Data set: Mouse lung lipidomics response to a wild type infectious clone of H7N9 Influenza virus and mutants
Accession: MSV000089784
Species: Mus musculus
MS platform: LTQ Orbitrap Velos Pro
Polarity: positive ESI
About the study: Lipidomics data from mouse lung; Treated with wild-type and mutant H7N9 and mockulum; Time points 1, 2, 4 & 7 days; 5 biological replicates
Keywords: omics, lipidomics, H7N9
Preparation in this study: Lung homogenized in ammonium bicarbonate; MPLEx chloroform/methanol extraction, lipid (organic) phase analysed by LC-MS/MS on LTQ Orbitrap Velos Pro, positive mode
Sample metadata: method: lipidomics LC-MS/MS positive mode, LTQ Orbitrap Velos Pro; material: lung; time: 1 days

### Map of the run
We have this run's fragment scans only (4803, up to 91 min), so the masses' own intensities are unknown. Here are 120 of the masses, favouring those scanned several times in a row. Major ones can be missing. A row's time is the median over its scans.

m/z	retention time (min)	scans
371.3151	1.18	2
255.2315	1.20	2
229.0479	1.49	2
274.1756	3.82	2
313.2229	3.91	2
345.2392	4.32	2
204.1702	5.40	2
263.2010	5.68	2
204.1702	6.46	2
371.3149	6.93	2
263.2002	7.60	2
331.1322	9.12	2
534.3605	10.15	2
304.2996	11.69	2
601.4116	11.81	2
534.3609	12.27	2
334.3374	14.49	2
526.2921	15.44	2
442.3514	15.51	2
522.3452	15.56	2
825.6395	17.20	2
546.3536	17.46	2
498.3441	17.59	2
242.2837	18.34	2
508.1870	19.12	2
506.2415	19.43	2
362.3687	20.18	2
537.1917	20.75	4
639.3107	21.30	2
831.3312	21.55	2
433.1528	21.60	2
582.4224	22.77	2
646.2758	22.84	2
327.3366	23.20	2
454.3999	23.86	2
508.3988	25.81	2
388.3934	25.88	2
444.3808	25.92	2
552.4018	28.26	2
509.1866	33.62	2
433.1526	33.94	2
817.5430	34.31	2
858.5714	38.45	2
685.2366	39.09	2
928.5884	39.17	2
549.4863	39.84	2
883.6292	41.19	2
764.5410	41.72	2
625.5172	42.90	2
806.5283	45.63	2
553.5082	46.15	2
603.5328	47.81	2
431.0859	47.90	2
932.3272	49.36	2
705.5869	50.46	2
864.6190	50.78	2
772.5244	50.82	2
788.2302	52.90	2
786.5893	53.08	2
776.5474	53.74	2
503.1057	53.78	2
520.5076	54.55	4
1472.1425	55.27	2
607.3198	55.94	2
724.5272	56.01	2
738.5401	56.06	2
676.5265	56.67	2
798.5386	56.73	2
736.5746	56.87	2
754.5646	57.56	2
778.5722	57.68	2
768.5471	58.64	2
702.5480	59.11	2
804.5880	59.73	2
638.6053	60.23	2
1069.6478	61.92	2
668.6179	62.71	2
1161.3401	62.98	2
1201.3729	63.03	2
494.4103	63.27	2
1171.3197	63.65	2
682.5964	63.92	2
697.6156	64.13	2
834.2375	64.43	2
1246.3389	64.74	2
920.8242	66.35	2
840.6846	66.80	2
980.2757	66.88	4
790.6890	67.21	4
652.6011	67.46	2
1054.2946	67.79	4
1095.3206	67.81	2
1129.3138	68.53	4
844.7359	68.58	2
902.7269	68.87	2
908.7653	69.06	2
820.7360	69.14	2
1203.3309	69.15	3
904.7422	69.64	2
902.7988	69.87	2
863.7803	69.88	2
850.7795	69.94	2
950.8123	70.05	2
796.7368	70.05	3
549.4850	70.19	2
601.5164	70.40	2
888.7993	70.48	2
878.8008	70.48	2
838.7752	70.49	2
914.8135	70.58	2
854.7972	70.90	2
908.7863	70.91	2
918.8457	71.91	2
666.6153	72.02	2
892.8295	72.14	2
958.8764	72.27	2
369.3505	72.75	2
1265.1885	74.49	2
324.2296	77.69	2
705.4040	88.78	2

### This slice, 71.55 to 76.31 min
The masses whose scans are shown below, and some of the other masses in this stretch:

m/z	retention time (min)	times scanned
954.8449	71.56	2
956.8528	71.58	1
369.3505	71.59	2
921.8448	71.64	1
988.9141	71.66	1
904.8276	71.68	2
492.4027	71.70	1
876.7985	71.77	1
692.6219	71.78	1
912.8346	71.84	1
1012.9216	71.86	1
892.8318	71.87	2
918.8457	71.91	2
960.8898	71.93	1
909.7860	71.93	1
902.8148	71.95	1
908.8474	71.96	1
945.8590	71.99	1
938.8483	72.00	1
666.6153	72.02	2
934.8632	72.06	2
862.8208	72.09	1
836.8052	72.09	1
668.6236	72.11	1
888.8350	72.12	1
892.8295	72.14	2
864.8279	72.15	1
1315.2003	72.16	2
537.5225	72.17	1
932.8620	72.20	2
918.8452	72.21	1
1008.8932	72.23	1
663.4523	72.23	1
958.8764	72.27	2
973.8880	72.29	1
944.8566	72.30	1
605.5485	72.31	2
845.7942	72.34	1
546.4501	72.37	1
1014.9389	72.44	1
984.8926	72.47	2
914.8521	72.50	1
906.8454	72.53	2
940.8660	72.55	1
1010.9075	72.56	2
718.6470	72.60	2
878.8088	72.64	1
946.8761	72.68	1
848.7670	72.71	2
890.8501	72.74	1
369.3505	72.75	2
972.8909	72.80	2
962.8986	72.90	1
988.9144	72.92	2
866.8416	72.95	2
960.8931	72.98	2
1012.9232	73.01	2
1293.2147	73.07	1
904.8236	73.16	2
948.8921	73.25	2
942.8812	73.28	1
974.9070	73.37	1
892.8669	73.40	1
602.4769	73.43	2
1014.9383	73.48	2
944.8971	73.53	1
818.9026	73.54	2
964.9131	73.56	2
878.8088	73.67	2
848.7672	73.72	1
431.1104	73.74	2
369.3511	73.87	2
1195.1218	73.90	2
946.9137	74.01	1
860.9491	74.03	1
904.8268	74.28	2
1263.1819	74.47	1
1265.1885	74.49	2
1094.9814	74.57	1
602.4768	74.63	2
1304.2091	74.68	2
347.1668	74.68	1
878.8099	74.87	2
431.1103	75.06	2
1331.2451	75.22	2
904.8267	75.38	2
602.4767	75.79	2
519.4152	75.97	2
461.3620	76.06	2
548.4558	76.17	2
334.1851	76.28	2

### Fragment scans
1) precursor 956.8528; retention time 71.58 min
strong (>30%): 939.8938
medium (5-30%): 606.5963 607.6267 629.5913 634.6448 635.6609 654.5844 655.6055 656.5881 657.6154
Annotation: Tentative composition C61H112NO6+. What was isolated is the M+2 isotope of that ion.

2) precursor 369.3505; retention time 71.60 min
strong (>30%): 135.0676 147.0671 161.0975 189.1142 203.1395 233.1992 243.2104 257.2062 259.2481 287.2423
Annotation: Tentative composition C27H45+. Some main peaks are unassigned, so the spectrum may be mixed.

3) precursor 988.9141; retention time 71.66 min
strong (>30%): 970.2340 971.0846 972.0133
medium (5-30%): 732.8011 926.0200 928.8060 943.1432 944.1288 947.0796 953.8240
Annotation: Tentative composition C63H120NO6+. What was isolated is the M+2 isotope of that ion.

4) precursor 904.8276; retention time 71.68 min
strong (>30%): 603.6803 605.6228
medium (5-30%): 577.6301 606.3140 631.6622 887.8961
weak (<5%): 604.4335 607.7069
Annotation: Tentative composition C57H110NO6+.
Peaks: m/z 605.6228 C41H81O2+ | m/z 603.6803 C43H87+ | m/z 577.6301 C40H81O+

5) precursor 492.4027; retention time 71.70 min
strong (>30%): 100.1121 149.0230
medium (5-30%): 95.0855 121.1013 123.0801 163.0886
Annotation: Tentative composition C30H54NO4+. Confidence 0.59.
Peaks: m/z 149.0230 C8H5O3+ | m/z 123.0801 C8H11O+ | m/z 121.1013 C9H13+ | m/z 100.1121 C6H14N+ | m/z 95.0855 C7H11+

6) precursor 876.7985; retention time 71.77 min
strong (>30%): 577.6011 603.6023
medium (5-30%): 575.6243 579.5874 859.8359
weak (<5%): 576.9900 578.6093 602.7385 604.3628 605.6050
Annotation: The ion is C55H106NO6+. A better scan would help confirm this.

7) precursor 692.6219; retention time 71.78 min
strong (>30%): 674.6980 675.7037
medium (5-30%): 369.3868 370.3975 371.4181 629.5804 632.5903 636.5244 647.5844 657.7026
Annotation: Likely inorganic or metal-containing ion. Confidence 0.65.

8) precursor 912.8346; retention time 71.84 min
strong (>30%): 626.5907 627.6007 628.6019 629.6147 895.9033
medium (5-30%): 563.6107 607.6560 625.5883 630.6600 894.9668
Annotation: Tentative composition C59H110NO5+.

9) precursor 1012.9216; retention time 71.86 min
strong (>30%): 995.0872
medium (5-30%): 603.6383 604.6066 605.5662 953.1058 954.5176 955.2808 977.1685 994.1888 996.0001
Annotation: Tentative composition C65H122NO6+.

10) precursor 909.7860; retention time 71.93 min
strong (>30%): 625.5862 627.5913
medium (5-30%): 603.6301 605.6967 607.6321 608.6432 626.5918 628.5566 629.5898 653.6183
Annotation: Tentative composition C57H106NaO6+.
Peaks: m/z 653.6183 C43H82NaO2+ | m/z 627.5913 C39H79O5+ | m/z 625.5862 C41H78NaO2+ | m/z 605.6967 C43H89+

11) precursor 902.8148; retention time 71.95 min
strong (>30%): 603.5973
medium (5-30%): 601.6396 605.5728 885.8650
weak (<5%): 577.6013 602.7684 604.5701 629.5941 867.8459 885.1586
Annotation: Tentative composition C57H108NO6+. Confidence 0.84.

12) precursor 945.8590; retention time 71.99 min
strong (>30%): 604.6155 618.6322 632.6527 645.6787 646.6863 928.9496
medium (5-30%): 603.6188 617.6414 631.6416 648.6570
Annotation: Tentative composition C59H113N2O6+. Another ion of the same compound would help confirm this. Confidence 0.70.
Peaks: m/z 648.6570 C47H84+• | m/z 646.6863 C44H88NO+ | m/z 603.6188 C40H79N2O+

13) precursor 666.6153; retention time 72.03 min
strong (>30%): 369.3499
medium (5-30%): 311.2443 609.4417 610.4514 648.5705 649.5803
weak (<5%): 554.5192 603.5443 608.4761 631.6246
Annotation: [M+NH4]+ of CE 18:2, C45H76O2 (rule-based lipid annotation).
Peaks: m/z 369.3499 C27H45+

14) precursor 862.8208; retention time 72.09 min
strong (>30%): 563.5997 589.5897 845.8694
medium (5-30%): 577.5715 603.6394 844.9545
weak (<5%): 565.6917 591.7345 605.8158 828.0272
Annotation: Tentative composition C55H108NO5+. Confidence 0.69.
Peaks: m/z 589.5897 C40H77O2+

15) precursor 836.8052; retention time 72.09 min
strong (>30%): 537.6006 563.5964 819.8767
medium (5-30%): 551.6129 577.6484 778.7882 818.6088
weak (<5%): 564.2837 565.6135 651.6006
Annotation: The ion is C53H106NO5+. A better scan would help confirm this.

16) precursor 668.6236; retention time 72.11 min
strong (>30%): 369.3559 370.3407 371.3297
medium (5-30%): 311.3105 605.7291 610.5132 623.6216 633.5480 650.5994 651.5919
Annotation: Tentative composition C45H80NO2+. What was isolated is the M+2 isotope of that ion.

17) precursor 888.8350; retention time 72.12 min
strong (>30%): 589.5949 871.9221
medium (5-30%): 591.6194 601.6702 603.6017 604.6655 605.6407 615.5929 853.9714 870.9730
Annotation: Tentative composition C57H110NO5+. A better scan would help confirm this.

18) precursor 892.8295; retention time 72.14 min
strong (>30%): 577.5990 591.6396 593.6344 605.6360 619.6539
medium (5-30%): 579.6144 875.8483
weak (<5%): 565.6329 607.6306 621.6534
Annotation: The ion is C56H110NO6+. A better scan would help confirm this.

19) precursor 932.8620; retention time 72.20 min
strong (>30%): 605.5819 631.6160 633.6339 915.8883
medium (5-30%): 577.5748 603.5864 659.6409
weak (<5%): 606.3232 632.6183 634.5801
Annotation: The ion is C59H114NO6+. A better scan would help confirm this.

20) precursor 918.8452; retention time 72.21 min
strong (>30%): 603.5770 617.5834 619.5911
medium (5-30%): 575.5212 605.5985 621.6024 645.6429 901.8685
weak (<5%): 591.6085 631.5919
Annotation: The ion is C58H112NO6+. A better scan would help confirm this.

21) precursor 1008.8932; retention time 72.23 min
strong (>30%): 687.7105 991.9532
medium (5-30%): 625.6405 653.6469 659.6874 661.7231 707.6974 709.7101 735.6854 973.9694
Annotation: Tentative composition C65H118NO6+. Some main peaks are unassigned, so the spectrum may be mixed.

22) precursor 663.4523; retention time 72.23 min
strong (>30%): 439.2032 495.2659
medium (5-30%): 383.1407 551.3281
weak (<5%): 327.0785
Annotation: [M+H]+ of C42H63O4P; probably Tris(2,4-di-tert-butylphenyl)phosphate, CC(C)(C)c1ccc(OP(=O)(Oc2ccc(C(C)(C)C)cc2C(C)(C)C)Oc2ccc(C(C)(C)C)cc2C(C)(C)C)c(C(C)(C)C)c1 or a near isomer. Confidence 0.83. Likely class: Organic phosphoric acids and derivatives.
Candidates for C42H63O4P [M+H]+, with the chance of each: Tris(2,4-di-tert-butylphenyl)phosphate, CC(C)(C)c1ccc(OP(=O)(Oc2ccc(C(C)(C)C)cc2C(C)(C)C)Oc2ccc(C(C)(C)C)cc2C(C)(C)C)c(C(C)(C)C)c1 43% | tris(3,5-ditert-butylphenyl) phosphate, CC(C)(C)c1cc(OP(=O)(Oc2cc(C(C)(C)C)cc(C(C)(C)C)c2)Oc2cc(C(C)(C)C)cc(C(C)(C)C)c2)cc(C(C)(C)C)c1 3% | none of these 54%
Peaks: m/z 551.3281 C34H48O4P+ | m/z 495.2659 C30H40O4P+ | m/z 439.2032 C26H32O4P+ | m/z 383.1407 C22H24O4P+

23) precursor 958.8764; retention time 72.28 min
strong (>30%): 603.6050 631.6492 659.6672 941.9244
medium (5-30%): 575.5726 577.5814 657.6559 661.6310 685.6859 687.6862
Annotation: Likely formula C61H112O6 ([M+NH4]+, ion C61H116NO6+). Confidence 0.93. Likely class: Glycerolipids. A better scan would help confirm this.
Peaks: m/z 685.6859 C47H89O2+ | m/z 659.6672 C45H87O2+ | m/z 657.6559 C45H85O2+ | m/z 603.6050 C41H79O2+

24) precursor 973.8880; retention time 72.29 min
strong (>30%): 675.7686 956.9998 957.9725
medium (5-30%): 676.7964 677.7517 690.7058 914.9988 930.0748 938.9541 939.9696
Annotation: Tentative composition C61H117N2O6+. Another ion of the same compound would help confirm this. Some main peaks are unassigned, so the spectrum may be mixed.

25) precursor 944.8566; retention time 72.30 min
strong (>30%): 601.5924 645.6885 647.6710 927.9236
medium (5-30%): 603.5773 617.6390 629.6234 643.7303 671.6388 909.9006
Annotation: Tentative composition C60H114NO6+. A better scan would help confirm this. Confidence 0.55.
Peaks: m/z 647.6710 C44H87O2+ | m/z 645.6885 C45H89O+ | m/z 629.6234 C43H81O2+ | m/z 601.5924 C41H77O2+

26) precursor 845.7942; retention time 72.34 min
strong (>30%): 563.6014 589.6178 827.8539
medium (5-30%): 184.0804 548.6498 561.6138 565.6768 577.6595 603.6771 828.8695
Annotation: Tentative composition C55H105O5+. Another ion of the same compound would help confirm this.

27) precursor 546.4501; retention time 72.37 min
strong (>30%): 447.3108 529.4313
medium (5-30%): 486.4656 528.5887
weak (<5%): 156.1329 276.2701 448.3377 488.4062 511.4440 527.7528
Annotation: Tentative composition C34H60NO4+. Some main peaks are unassigned, so the spectrum may be mixed.

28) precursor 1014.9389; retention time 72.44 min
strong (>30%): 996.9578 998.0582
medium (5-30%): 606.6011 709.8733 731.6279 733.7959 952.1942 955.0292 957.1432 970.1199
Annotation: Tentative composition C65H124NO6+.

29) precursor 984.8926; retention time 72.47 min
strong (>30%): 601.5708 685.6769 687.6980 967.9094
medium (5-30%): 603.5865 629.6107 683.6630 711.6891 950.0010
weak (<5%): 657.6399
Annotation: Tentative composition C63H118NO6+.

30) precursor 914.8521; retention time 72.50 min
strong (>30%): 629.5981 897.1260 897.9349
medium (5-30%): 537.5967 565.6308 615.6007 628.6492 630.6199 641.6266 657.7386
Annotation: Tentative composition C59H112NO5+. A better scan would help confirm this.

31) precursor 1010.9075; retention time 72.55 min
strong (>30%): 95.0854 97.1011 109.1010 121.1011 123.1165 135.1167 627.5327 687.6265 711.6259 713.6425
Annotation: The ion is C65H120NO6+. Confidence 0.99. Likely class: Glycerolipids.
Peaks: m/z 713.6425 C47H85O4+ | m/z 711.6259 C47H83O4+ | m/z 687.6265 C45H83O4+ | m/z 627.5327 C41H71O4+ | m/z 135.1167 C10H15+ | m/z 123.1165 C9H15+ | m/z 121.1011 C9H13+ | m/z 109.1010 C8H13+ | m/z 97.1011 C7H13+ | m/z 95.0854 C7H11+

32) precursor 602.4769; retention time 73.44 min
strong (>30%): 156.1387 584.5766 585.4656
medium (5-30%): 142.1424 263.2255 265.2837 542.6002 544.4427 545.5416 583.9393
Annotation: Tentative composition C37H64NO5+.

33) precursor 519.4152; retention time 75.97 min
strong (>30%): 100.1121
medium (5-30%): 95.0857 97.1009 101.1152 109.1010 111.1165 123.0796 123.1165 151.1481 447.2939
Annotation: Formula candidates: C31H55N2O4+, score 0.19. By mass alone: 151.1481 C11H19+, 123.1165 C9H15+, 111.1165 C8H15+, 109.1010 C8H13+, 100.1121 C6H14N+, 97.1009 C7H13+, 95.0857 C7H11+.

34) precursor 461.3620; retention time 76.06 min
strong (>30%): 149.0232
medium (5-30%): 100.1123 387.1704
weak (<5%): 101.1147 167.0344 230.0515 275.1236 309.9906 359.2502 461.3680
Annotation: Likely formula C29H48O4 ([M+H]+, ion C29H49O4+). Confidence 0.91. Likely class: Benzene and substituted derivatives.
Candidates for C29H48O4 [M+H]+, with the chance of each: 1-O-decyl 2-O-undecyl benzene-1,2-dicarboxylate, CCCCCCCCCCCOC(=O)c1ccccc1C(=O)OCCCCCCCCCC 16% | 2-henicosoxycarbonylbenzoic acid, CCCCCCCCCCCCCCCCCCCCCOC(=O)c1ccccc1C(=O)O 10% | 2-O-heptan-2-yl 1-O-tetradecyl benzene-1,2-dicarboxylate, CCCCCCCCCCCCCCOC(=O)c1ccccc1C(=O)OC(C)CCCCC 3% | none of these 71%
Peaks: m/z 149.0232 C8H5O3+

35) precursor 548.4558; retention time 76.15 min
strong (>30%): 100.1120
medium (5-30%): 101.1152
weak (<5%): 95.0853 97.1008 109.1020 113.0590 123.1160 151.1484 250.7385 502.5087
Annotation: Formula candidates: C36H58N3O+, score 0.24. By mass alone: 100.1120 C6H14N+.

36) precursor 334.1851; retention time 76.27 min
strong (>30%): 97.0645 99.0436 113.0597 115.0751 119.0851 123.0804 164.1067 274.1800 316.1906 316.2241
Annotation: By mass alone: 123.0804 C8H11O+, 119.0851 C9H11+, 115.0751 C6H11O2+, 113.0597 C6H9O2+.

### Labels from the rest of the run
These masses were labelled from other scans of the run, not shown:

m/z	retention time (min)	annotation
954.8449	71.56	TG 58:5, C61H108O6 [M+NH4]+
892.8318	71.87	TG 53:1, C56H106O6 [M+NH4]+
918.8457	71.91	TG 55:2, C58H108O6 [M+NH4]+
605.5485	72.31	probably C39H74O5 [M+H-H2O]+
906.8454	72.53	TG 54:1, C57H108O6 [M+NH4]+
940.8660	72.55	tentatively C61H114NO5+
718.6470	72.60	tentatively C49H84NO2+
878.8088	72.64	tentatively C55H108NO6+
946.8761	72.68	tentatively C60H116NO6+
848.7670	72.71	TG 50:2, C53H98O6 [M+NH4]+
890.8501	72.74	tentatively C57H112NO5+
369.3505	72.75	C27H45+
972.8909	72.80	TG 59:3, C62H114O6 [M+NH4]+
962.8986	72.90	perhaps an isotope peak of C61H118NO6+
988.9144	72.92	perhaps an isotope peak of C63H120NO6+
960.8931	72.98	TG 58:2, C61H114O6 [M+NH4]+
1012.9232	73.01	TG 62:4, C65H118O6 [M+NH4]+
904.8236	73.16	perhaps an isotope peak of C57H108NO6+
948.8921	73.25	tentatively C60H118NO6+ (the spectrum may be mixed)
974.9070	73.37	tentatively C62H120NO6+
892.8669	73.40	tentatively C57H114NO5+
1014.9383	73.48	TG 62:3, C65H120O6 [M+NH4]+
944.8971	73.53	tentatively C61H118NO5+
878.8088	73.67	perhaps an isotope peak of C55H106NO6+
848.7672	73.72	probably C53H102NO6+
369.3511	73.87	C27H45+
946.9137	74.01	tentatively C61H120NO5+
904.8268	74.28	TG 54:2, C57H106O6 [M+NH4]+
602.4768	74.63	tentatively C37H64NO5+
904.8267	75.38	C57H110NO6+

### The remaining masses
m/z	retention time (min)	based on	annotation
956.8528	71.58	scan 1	perhaps an isotope peak of C61H112NO6+
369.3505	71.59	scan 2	tentatively C27H45+ (the spectrum may be mixed)
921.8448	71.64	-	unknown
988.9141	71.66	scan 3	perhaps an isotope peak of C63H120NO6+
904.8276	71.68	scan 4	tentatively C57H110NO6+
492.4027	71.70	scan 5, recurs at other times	tentatively C30H54NO4+ (perhaps background, or a peak's tail)
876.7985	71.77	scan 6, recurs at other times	probably C55H106NO6+ (perhaps background, or a peak's tail)
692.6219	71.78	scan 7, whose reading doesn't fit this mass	unknown
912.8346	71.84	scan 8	tentatively C59H110NO5+
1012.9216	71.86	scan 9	tentatively C65H122NO6+
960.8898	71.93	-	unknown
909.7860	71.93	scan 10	tentatively C57H106NaO6+
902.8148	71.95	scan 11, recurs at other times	tentatively C57H108NO6+ (perhaps background, or a peak's tail)
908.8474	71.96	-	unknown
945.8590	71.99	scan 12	tentatively C59H113N2O6+
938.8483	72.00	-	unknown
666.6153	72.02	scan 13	CE 18:2, C45H76O2 [M+NH4]+
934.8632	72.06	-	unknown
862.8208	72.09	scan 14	tentatively C55H108NO5+
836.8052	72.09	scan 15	probably C53H106NO5+
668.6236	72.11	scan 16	perhaps an isotope peak of C45H80NO2+
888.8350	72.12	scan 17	tentatively C57H110NO5+
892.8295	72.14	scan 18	probably C56H110NO6+
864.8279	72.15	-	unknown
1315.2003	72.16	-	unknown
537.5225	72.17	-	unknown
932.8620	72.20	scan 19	probably C59H114NO6+
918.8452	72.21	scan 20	probably C58H112NO6+
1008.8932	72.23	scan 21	tentatively C65H118NO6+ (the spectrum may be mixed)
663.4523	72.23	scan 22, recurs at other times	likely Tris(2,4-di-tert-butylphenyl)phosphate or an isomer, C42H63O4P [M+H]+, usually a lab contaminant (perhaps background, or a peak's tail)
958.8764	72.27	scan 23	probably C61H112O6 [M+NH4]+
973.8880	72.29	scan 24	tentatively C61H117N2O6+ (the spectrum may be mixed)
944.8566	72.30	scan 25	tentatively C60H114NO6+
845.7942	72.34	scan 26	tentatively C55H105O5+
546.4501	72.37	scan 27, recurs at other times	tentatively C34H60NO4+ (the spectrum may be mixed) (perhaps background, or a peak's tail)
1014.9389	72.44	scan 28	tentatively C65H124NO6+
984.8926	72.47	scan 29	tentatively C63H118NO6+
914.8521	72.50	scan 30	tentatively C59H112NO5+
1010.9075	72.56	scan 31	C65H120NO6+
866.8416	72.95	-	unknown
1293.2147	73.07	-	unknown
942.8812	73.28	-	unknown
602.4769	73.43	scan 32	tentatively C37H64NO5+
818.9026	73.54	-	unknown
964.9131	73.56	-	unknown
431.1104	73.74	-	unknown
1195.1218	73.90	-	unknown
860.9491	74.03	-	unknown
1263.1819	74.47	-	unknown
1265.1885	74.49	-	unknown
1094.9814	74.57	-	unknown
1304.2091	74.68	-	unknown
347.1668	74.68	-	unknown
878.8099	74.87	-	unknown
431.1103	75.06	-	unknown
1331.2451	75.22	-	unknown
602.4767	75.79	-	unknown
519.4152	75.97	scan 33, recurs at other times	unknown (perhaps background, or a peak's tail)
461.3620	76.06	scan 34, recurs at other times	probably C29H48O4 [M+H]+ (perhaps background, or a peak's tail)
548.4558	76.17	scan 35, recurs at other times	unknown (perhaps background, or a peak's tail)
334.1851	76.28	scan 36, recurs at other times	unknown (perhaps background, or a peak's tail)